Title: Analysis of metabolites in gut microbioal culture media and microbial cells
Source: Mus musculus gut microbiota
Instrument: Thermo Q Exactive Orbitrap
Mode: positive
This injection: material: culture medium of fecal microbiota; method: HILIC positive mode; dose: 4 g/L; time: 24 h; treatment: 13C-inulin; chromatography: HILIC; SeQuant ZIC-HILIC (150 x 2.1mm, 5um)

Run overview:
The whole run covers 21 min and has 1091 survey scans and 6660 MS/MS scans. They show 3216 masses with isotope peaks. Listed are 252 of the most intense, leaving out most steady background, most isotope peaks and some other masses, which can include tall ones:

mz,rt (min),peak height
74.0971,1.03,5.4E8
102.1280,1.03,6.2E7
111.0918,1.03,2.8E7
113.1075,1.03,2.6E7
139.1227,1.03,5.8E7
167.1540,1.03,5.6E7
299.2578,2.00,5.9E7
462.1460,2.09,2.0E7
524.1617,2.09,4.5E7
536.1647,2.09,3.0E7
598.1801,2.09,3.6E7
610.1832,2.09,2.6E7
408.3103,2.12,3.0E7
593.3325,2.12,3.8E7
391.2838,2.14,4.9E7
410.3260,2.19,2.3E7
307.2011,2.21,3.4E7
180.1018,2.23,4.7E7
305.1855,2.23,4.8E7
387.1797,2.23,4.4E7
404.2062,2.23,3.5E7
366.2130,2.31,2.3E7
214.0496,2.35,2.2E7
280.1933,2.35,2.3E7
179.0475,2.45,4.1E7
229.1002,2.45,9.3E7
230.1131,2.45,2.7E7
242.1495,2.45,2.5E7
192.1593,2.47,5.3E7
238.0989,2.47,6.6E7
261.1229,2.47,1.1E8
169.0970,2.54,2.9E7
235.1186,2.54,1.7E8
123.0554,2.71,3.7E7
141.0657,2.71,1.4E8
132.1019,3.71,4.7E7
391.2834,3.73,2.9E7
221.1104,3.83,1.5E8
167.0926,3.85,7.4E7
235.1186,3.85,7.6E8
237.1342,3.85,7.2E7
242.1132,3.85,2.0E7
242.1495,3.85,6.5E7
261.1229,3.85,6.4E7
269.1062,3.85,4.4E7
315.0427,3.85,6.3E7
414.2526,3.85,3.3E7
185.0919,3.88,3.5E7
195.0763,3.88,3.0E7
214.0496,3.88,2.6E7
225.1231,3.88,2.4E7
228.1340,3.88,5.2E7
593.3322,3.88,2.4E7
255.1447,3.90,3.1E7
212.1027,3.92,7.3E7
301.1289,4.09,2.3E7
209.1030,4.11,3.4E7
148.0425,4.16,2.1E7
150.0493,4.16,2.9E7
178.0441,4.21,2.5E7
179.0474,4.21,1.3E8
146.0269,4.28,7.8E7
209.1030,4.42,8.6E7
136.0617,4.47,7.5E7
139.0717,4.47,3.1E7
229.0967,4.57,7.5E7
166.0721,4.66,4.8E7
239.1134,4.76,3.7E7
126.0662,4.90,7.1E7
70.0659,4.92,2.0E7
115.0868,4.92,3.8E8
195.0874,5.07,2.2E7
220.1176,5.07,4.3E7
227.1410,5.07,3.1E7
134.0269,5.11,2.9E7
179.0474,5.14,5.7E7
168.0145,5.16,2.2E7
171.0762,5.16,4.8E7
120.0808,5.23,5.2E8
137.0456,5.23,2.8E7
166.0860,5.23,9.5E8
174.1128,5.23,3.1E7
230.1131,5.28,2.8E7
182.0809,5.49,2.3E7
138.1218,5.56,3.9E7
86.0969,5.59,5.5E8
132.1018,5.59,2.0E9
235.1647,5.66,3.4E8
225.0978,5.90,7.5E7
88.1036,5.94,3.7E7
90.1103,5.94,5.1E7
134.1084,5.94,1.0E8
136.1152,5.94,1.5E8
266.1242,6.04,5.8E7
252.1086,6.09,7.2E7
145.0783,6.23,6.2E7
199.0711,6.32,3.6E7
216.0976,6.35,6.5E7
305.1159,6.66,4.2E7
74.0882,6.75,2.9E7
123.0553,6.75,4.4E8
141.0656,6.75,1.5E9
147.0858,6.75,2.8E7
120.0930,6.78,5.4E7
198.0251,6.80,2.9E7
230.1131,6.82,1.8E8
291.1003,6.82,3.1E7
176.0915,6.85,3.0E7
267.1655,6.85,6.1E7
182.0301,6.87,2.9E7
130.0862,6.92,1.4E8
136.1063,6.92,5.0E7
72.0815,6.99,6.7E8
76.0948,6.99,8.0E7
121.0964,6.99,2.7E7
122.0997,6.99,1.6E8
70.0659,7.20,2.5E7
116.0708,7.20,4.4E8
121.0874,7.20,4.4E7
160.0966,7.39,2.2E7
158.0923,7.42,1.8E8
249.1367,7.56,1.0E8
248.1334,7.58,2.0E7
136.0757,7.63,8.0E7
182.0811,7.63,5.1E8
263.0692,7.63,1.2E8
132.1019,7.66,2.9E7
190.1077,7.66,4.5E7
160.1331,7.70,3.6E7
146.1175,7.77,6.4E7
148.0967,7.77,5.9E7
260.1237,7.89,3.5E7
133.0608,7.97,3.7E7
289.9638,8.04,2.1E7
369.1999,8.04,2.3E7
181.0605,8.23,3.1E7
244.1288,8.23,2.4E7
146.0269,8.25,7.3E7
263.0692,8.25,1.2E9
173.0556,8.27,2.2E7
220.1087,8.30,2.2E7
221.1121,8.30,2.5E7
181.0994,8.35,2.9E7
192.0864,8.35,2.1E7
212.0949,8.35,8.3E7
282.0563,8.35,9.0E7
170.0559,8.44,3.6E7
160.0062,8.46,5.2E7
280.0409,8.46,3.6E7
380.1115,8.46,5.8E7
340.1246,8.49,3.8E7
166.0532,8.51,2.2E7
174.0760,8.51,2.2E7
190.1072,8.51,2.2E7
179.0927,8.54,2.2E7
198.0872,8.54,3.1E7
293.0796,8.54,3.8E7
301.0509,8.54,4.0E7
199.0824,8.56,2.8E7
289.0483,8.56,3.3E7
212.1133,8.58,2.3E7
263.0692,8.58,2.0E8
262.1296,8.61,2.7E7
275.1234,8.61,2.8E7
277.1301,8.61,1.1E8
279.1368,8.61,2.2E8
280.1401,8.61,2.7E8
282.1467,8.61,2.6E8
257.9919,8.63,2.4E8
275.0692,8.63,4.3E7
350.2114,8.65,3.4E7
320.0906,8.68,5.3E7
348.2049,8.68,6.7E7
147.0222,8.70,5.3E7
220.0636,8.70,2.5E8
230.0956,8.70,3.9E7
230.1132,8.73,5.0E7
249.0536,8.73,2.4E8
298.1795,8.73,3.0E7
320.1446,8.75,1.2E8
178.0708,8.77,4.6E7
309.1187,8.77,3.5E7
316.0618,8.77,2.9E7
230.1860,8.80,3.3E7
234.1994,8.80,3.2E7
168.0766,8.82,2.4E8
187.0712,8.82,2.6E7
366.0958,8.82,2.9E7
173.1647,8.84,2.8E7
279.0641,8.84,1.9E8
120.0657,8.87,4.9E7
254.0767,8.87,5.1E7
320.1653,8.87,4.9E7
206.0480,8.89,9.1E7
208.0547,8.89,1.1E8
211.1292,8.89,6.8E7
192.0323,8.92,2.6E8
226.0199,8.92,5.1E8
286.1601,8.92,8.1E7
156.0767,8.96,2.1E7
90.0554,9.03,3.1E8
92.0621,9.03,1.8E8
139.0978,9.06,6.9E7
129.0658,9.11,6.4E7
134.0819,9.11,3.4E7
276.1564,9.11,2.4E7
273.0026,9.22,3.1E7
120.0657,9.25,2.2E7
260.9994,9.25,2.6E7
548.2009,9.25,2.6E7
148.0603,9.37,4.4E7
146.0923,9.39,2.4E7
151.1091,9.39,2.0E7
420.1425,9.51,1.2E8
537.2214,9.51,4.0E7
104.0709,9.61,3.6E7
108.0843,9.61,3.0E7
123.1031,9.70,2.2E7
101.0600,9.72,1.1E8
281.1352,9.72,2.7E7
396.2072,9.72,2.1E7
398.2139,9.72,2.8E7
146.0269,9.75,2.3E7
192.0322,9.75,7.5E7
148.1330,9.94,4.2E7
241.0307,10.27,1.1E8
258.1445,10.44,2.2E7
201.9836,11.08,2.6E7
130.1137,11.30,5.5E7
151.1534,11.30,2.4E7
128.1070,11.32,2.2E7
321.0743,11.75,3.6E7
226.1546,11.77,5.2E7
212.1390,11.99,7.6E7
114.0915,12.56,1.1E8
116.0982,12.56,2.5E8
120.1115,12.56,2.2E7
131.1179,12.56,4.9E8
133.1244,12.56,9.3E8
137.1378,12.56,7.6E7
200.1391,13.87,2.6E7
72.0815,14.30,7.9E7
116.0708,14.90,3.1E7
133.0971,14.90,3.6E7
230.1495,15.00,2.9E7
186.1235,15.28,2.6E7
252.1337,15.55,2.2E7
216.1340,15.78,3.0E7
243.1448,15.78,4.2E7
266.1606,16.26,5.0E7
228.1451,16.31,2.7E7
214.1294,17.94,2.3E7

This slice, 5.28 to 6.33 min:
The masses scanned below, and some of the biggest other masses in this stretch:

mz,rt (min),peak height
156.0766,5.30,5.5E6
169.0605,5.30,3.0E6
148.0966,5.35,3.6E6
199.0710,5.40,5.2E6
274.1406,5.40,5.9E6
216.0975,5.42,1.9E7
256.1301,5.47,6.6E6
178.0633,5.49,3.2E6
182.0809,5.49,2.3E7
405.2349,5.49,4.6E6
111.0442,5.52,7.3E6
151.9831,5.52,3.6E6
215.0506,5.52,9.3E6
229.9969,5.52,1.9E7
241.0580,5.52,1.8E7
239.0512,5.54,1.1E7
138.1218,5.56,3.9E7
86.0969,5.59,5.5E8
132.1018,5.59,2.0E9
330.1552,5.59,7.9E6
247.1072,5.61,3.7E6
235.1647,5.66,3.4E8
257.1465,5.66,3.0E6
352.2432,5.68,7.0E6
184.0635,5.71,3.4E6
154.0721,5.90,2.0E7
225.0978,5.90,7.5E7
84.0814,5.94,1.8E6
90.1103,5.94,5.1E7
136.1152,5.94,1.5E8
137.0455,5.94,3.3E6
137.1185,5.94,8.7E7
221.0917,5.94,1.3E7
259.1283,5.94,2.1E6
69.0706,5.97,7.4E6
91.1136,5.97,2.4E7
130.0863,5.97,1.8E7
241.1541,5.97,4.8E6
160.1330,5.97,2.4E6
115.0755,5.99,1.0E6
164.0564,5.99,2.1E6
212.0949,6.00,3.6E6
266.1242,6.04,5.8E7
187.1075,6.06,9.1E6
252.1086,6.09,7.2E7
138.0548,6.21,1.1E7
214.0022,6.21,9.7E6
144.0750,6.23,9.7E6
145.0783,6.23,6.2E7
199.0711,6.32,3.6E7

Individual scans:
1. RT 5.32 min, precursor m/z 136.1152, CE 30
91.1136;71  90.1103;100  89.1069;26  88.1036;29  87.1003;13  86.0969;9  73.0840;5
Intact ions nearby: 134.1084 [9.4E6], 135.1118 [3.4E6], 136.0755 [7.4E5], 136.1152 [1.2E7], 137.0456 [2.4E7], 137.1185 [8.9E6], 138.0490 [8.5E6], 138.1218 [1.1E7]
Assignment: Losses from the precursor: CH2O2 to 90.1103. Formula: undetermined. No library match.

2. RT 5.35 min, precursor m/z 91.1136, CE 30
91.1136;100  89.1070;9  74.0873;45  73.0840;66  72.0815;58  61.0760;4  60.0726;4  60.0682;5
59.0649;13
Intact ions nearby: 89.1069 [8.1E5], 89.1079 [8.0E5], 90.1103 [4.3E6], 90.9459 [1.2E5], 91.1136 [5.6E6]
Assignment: Losses from the precursor: NH3 to 74.0873. Formula: undetermined. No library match.

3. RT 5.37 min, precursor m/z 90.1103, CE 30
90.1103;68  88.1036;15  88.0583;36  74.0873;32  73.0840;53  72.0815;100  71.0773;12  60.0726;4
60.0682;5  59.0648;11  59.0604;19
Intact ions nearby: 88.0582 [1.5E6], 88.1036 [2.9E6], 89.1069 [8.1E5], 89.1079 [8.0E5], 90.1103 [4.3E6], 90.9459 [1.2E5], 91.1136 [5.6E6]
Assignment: Tentative composition C4H13N2+. What was isolated is the M+1 isotope of that ion.

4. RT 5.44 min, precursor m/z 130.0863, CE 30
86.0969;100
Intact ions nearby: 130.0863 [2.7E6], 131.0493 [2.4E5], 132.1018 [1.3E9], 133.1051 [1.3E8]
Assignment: Composition C6H12NO2+; not identified further.
Fragment ions:
- 86.0969: C5H12N+

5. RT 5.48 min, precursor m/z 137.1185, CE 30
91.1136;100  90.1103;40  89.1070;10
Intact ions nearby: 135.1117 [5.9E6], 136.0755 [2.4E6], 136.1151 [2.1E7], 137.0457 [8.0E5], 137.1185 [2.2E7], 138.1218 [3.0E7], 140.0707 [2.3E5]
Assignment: Losses from the precursor: CH2O2 to 91.1136. Formula: undetermined. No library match.

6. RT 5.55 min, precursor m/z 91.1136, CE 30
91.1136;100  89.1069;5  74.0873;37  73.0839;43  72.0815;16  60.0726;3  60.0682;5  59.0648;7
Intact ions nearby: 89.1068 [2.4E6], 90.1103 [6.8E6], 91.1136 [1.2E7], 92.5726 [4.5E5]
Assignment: Losses from the precursor: NH3 to 74.0873. Formula: undetermined. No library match.

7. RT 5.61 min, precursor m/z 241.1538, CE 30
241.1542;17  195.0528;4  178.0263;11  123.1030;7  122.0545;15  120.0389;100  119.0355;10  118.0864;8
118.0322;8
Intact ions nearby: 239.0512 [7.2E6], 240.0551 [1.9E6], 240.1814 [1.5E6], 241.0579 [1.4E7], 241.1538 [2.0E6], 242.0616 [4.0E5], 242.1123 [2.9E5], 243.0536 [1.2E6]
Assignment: Low-mass fragments fit 118.0864 C5H12NO2+. Formula: undetermined. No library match. The spectrum may be mixed.

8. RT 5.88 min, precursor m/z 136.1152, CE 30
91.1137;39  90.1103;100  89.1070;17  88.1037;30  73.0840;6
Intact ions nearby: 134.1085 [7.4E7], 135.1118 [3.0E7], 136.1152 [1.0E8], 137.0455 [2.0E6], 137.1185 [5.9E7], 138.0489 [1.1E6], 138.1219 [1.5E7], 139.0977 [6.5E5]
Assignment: Losses from the precursor: CH2O2 to 90.1103. Formula: undetermined. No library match.

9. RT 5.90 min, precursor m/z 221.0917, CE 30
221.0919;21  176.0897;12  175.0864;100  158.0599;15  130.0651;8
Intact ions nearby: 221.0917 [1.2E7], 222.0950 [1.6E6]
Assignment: Tentatively Oxindolylalanine, NC(CC1C(=O)Nc2ccccc21)C(=O)O (C11H12N2O3, [M+H]+). Likely class: Indoles and derivatives.
Fragment ions:
- 221.0919: C11H13N2O3+ (precursor)
- 175.0864: C10H11N2O+
- 158.0599: C10H8NO+
- 130.0651: C9H8N+
Possible structures for C11H12N2O3 [M+H]+ (probability):
- Oxindolylalanine, NC(CC1C(=O)Nc2ccccc21)C(=O)O: 64%
- O=C(O)C1CC2c3ccccc3NOC2N1: 4%
- 2-(3-amino-2-oxo-3,4-dihydro-1H-quinolin-4-yl)acetic acid, NC1C(=O)Nc2ccccc2C1CC(=O)O: 4%
- O=C(O)C1CC2(O)c3ccccc3NC2N1: 3%
- something else: 25%

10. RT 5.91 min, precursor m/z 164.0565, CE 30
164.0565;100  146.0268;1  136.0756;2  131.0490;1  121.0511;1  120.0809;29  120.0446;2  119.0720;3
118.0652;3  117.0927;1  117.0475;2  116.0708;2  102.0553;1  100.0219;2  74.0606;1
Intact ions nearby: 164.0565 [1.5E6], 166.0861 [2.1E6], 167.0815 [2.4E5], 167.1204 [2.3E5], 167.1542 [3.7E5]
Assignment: Low-mass fragments fit 118.0652 C8H8N+, 116.0708 C5H10NO2+. Formula: undetermined. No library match.

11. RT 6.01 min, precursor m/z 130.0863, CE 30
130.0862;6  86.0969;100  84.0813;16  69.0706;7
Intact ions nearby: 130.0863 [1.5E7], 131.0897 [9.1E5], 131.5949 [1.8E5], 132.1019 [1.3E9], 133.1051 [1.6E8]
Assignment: Composition C6H12NO2+; not identified further.
Fragment ions:
- 130.0862: C6H12NO2+ (precursor)
- 86.0969: C5H12N+
- 84.0813: C5H10N+
- 69.0706: C5H9+

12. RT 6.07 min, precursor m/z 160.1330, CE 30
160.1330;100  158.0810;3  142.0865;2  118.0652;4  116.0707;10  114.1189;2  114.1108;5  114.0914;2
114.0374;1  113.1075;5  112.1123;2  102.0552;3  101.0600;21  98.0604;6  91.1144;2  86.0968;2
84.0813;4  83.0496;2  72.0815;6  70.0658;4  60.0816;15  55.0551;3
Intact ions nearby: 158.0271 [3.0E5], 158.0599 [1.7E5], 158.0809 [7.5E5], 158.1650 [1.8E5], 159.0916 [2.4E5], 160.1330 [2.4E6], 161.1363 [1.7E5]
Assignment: Composition C8H18NO2+; not identified further.
Fragment ions:
- 160.1330: C8H18NO2+ (precursor)
- 116.0707: C5H10NO2+
- 114.0914: C6H12NO+
- 112.1123: C7H14N+
- 102.0552: C4H8NO2+
- 101.0600: C5H9O2+
- 98.0604: C5H8NO+
- 86.0968: C5H12N+
- 84.0813: C5H10N+
- 83.0496: C5H7O+
- 72.0815: C4H10N+
- 70.0658: C4H8N+
- 60.0816: C3H10N+
- 55.0551: C4H7+

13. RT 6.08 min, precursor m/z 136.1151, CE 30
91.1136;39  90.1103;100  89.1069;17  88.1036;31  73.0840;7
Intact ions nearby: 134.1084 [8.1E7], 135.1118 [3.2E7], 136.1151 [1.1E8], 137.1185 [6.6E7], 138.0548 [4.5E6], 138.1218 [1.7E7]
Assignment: Losses from the precursor: CH2O2 to 90.1103. Formula: undetermined. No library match.

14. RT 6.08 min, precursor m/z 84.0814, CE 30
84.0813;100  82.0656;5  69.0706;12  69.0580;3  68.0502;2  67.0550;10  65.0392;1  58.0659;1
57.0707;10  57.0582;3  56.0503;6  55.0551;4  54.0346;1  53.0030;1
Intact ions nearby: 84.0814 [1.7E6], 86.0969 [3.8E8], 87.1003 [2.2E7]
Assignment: Comes out with scan 11, whose fragments include this mass, so it may be a piece formed before the scan. From this scan alone: C5H10N+; most likely C5H9N as [M+H]+. No structure assigned.
Fragment ions:
- 84.0813: C5H10N+ (precursor)
- 68.0502: C4H6N+
- 67.0550: C5H7+
- 58.0659: C3H8N+
- 57.0707: C4H9+
- 56.0503: C3H6N+
- 55.0551: C4H7+
- 54.0346: C3H4N+
Possible structures for C5H9N [M+H]+ (probability):
- 1-Piperideine, C1=NCCCC1: 6%
- 2,3-Dihydro-3-methyl-1H-pyrrole, CC1C=CNC1: 5%
- Tert-Butyl isocyanide, [C-]#[N+]C(C)(C)C: 4%
- something else: 85%

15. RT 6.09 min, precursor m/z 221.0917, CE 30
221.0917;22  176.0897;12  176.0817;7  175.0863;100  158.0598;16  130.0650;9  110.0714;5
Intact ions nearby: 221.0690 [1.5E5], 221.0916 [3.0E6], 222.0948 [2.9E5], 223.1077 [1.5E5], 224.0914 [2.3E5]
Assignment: Tentatively Oxindolylalanine, NC(CC1C(=O)Nc2ccccc21)C(=O)O (C11H12N2O3, [M+H]+).
Fragment ions:
- 221.0917: C11H13N2O3+ (precursor)
- 175.0863: C10H11N2O+
- 158.0598: C10H8NO+
- 130.0650: C9H8N+
Possible structures for C11H12N2O3 [M+H]+ (probability):
- Oxindolylalanine, NC(CC1C(=O)Nc2ccccc21)C(=O)O: 62%
- O=C(O)C1CC2c3ccccc3NOC2N1: 4%
- 2-(3-amino-2-oxo-3,4-dihydro-1H-quinolin-4-yl)acetic acid, NC1C(=O)Nc2ccccc2C1CC(=O)O: 4%
- O=C(O)C1CC2(O)c3ccccc3NC2N1: 3%
- something else: 27%

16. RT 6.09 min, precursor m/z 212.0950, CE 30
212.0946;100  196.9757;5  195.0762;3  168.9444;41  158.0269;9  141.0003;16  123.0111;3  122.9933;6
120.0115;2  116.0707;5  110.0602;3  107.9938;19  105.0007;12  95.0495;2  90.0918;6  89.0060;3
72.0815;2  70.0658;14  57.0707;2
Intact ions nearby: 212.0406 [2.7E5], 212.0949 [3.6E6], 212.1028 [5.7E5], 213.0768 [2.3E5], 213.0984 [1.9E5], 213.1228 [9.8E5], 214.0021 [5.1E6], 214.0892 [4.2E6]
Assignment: Tentative composition C7H18NO4S+. The call may need more than this one scan.

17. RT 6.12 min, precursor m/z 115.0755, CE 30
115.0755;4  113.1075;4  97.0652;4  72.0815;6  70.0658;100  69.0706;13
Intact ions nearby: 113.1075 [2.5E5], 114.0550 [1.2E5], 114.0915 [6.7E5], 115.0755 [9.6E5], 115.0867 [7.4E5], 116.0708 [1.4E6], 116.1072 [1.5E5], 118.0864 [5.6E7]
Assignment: Losses from the precursor: CH2O2 to 69.0706. Low-mass fragments fit 70.0658 C4H8N+, 69.0706 C5H9+. Commonly read as 70.0658 (proline immonium), though other structures fit. Formula: undetermined. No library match.

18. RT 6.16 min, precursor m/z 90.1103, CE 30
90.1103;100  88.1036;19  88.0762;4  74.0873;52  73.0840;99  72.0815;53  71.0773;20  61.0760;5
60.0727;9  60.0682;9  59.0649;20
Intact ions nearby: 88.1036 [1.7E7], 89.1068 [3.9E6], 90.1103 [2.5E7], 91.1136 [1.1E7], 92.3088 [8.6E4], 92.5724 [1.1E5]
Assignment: Composition C4H13N2+; not identified further. What was isolated is the M+1 isotope of that ion.

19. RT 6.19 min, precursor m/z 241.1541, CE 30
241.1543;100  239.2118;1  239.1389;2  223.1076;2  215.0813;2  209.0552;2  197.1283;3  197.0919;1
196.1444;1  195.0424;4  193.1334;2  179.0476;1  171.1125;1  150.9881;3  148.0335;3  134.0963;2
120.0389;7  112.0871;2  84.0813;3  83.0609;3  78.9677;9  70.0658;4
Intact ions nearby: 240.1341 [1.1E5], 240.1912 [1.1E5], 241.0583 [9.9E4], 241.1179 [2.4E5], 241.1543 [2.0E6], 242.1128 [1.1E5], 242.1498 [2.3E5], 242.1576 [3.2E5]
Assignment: Tentative composition C12H21N2O3+. The call may need more than this one scan.

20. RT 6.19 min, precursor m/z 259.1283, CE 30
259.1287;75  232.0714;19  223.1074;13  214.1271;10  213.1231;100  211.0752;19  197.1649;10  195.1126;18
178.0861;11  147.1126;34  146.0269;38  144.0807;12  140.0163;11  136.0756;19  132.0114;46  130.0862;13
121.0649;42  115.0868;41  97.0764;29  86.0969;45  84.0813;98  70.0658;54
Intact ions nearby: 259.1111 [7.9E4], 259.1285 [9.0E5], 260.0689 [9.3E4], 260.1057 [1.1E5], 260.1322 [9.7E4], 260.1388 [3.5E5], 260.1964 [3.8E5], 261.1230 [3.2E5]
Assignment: C11H19N2O5+; most likely C11H18N2O5 as [M+H]+. No structure assigned. Likely class: Carboxylic acids and derivatives.
Fragment ions:
- 259.1287: C11H19N2O5+ (precursor)
- 223.1074: C11H15N2O3+
- 213.1231: C10H17N2O3+
- 195.1126: C10H15N2O2+
- 178.0861: C10H12NO2+
- 147.1126: C6H15N2O2+
- 144.0807: C10H10N+
- 136.0756: C8H10NO+
- 130.0862: C6H12NO2+
- 121.0649: C8H9O+
- 115.0868: C5H11N2O+
- 97.0764: C5H9N2+
- 86.0969: C5H12N+
- 84.0813: C5H10N+
- 70.0658: C4H8N+

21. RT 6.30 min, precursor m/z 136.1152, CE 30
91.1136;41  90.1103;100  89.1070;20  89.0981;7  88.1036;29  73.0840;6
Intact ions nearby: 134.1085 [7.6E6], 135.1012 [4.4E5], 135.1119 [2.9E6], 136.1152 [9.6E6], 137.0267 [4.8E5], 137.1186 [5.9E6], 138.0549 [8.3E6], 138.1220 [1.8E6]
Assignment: Losses from the precursor: CH2O2 to 90.1103. Formula: undetermined. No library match.

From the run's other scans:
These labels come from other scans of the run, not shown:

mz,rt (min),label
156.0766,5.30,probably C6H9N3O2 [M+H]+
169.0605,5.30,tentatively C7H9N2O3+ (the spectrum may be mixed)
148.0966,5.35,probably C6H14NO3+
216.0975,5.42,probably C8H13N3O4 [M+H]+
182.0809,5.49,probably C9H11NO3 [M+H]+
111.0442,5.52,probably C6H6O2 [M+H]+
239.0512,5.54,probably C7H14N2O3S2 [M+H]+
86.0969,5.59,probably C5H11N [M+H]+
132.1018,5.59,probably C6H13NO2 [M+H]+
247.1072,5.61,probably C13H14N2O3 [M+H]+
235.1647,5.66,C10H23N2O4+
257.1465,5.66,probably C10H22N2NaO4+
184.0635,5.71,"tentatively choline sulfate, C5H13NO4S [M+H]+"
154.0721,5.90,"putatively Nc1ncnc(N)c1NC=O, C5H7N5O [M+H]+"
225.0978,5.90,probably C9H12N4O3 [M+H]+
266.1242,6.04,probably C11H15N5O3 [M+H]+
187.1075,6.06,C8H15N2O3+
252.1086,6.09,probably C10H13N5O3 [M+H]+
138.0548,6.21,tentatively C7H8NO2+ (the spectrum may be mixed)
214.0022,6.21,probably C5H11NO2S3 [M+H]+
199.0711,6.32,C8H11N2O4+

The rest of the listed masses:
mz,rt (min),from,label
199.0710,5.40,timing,probably [M+H-NH3]+ of the molecule that gives 216.0975 (C8H13N3O4)
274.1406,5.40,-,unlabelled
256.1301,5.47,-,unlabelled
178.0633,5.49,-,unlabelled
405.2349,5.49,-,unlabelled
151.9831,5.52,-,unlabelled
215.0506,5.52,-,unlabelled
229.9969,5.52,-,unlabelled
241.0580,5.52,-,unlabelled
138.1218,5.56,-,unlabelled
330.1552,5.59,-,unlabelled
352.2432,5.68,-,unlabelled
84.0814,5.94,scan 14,probably C5H9N [M+H]+
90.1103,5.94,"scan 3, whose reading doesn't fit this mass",unlabelled
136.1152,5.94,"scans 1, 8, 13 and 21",unlabelled
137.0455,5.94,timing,probably [M+H-NH3]+ of the molecule that gives 154.0721 (putatively Nc1ncnc(N)c1NC=O)
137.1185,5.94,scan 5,unlabelled
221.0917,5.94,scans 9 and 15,"tentatively Oxindolylalanine, C11H12N2O3 [M+H]+"
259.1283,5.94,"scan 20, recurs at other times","probably C11H18N2O5 [M+H]+ (perhaps background, or a peak's tail)"
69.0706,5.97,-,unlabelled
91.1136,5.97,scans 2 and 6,unlabelled
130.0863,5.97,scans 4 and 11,C6H12NO2+
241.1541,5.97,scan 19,tentatively C12H21N2O3+
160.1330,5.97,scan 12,C8H18NO2+
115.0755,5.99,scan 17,unlabelled
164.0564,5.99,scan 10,unlabelled
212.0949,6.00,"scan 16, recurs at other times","tentatively C7H18NO4S+ (perhaps background, or a peak's tail)"
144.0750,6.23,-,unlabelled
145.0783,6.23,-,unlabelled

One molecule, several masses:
- At 5.42 min, 2 masses probably come from one molecule, C8H13N3O4: 216.0975 [M+H]+ and 199.0710 [M+H-NH3]+.
- At 5.90 min, 2 masses probably come from one molecule, putatively Nc1ncnc(N)c1NC=O (C5H7N5O): 154.0721 [M+H]+ and 137.0455 [M+H-NH3]+.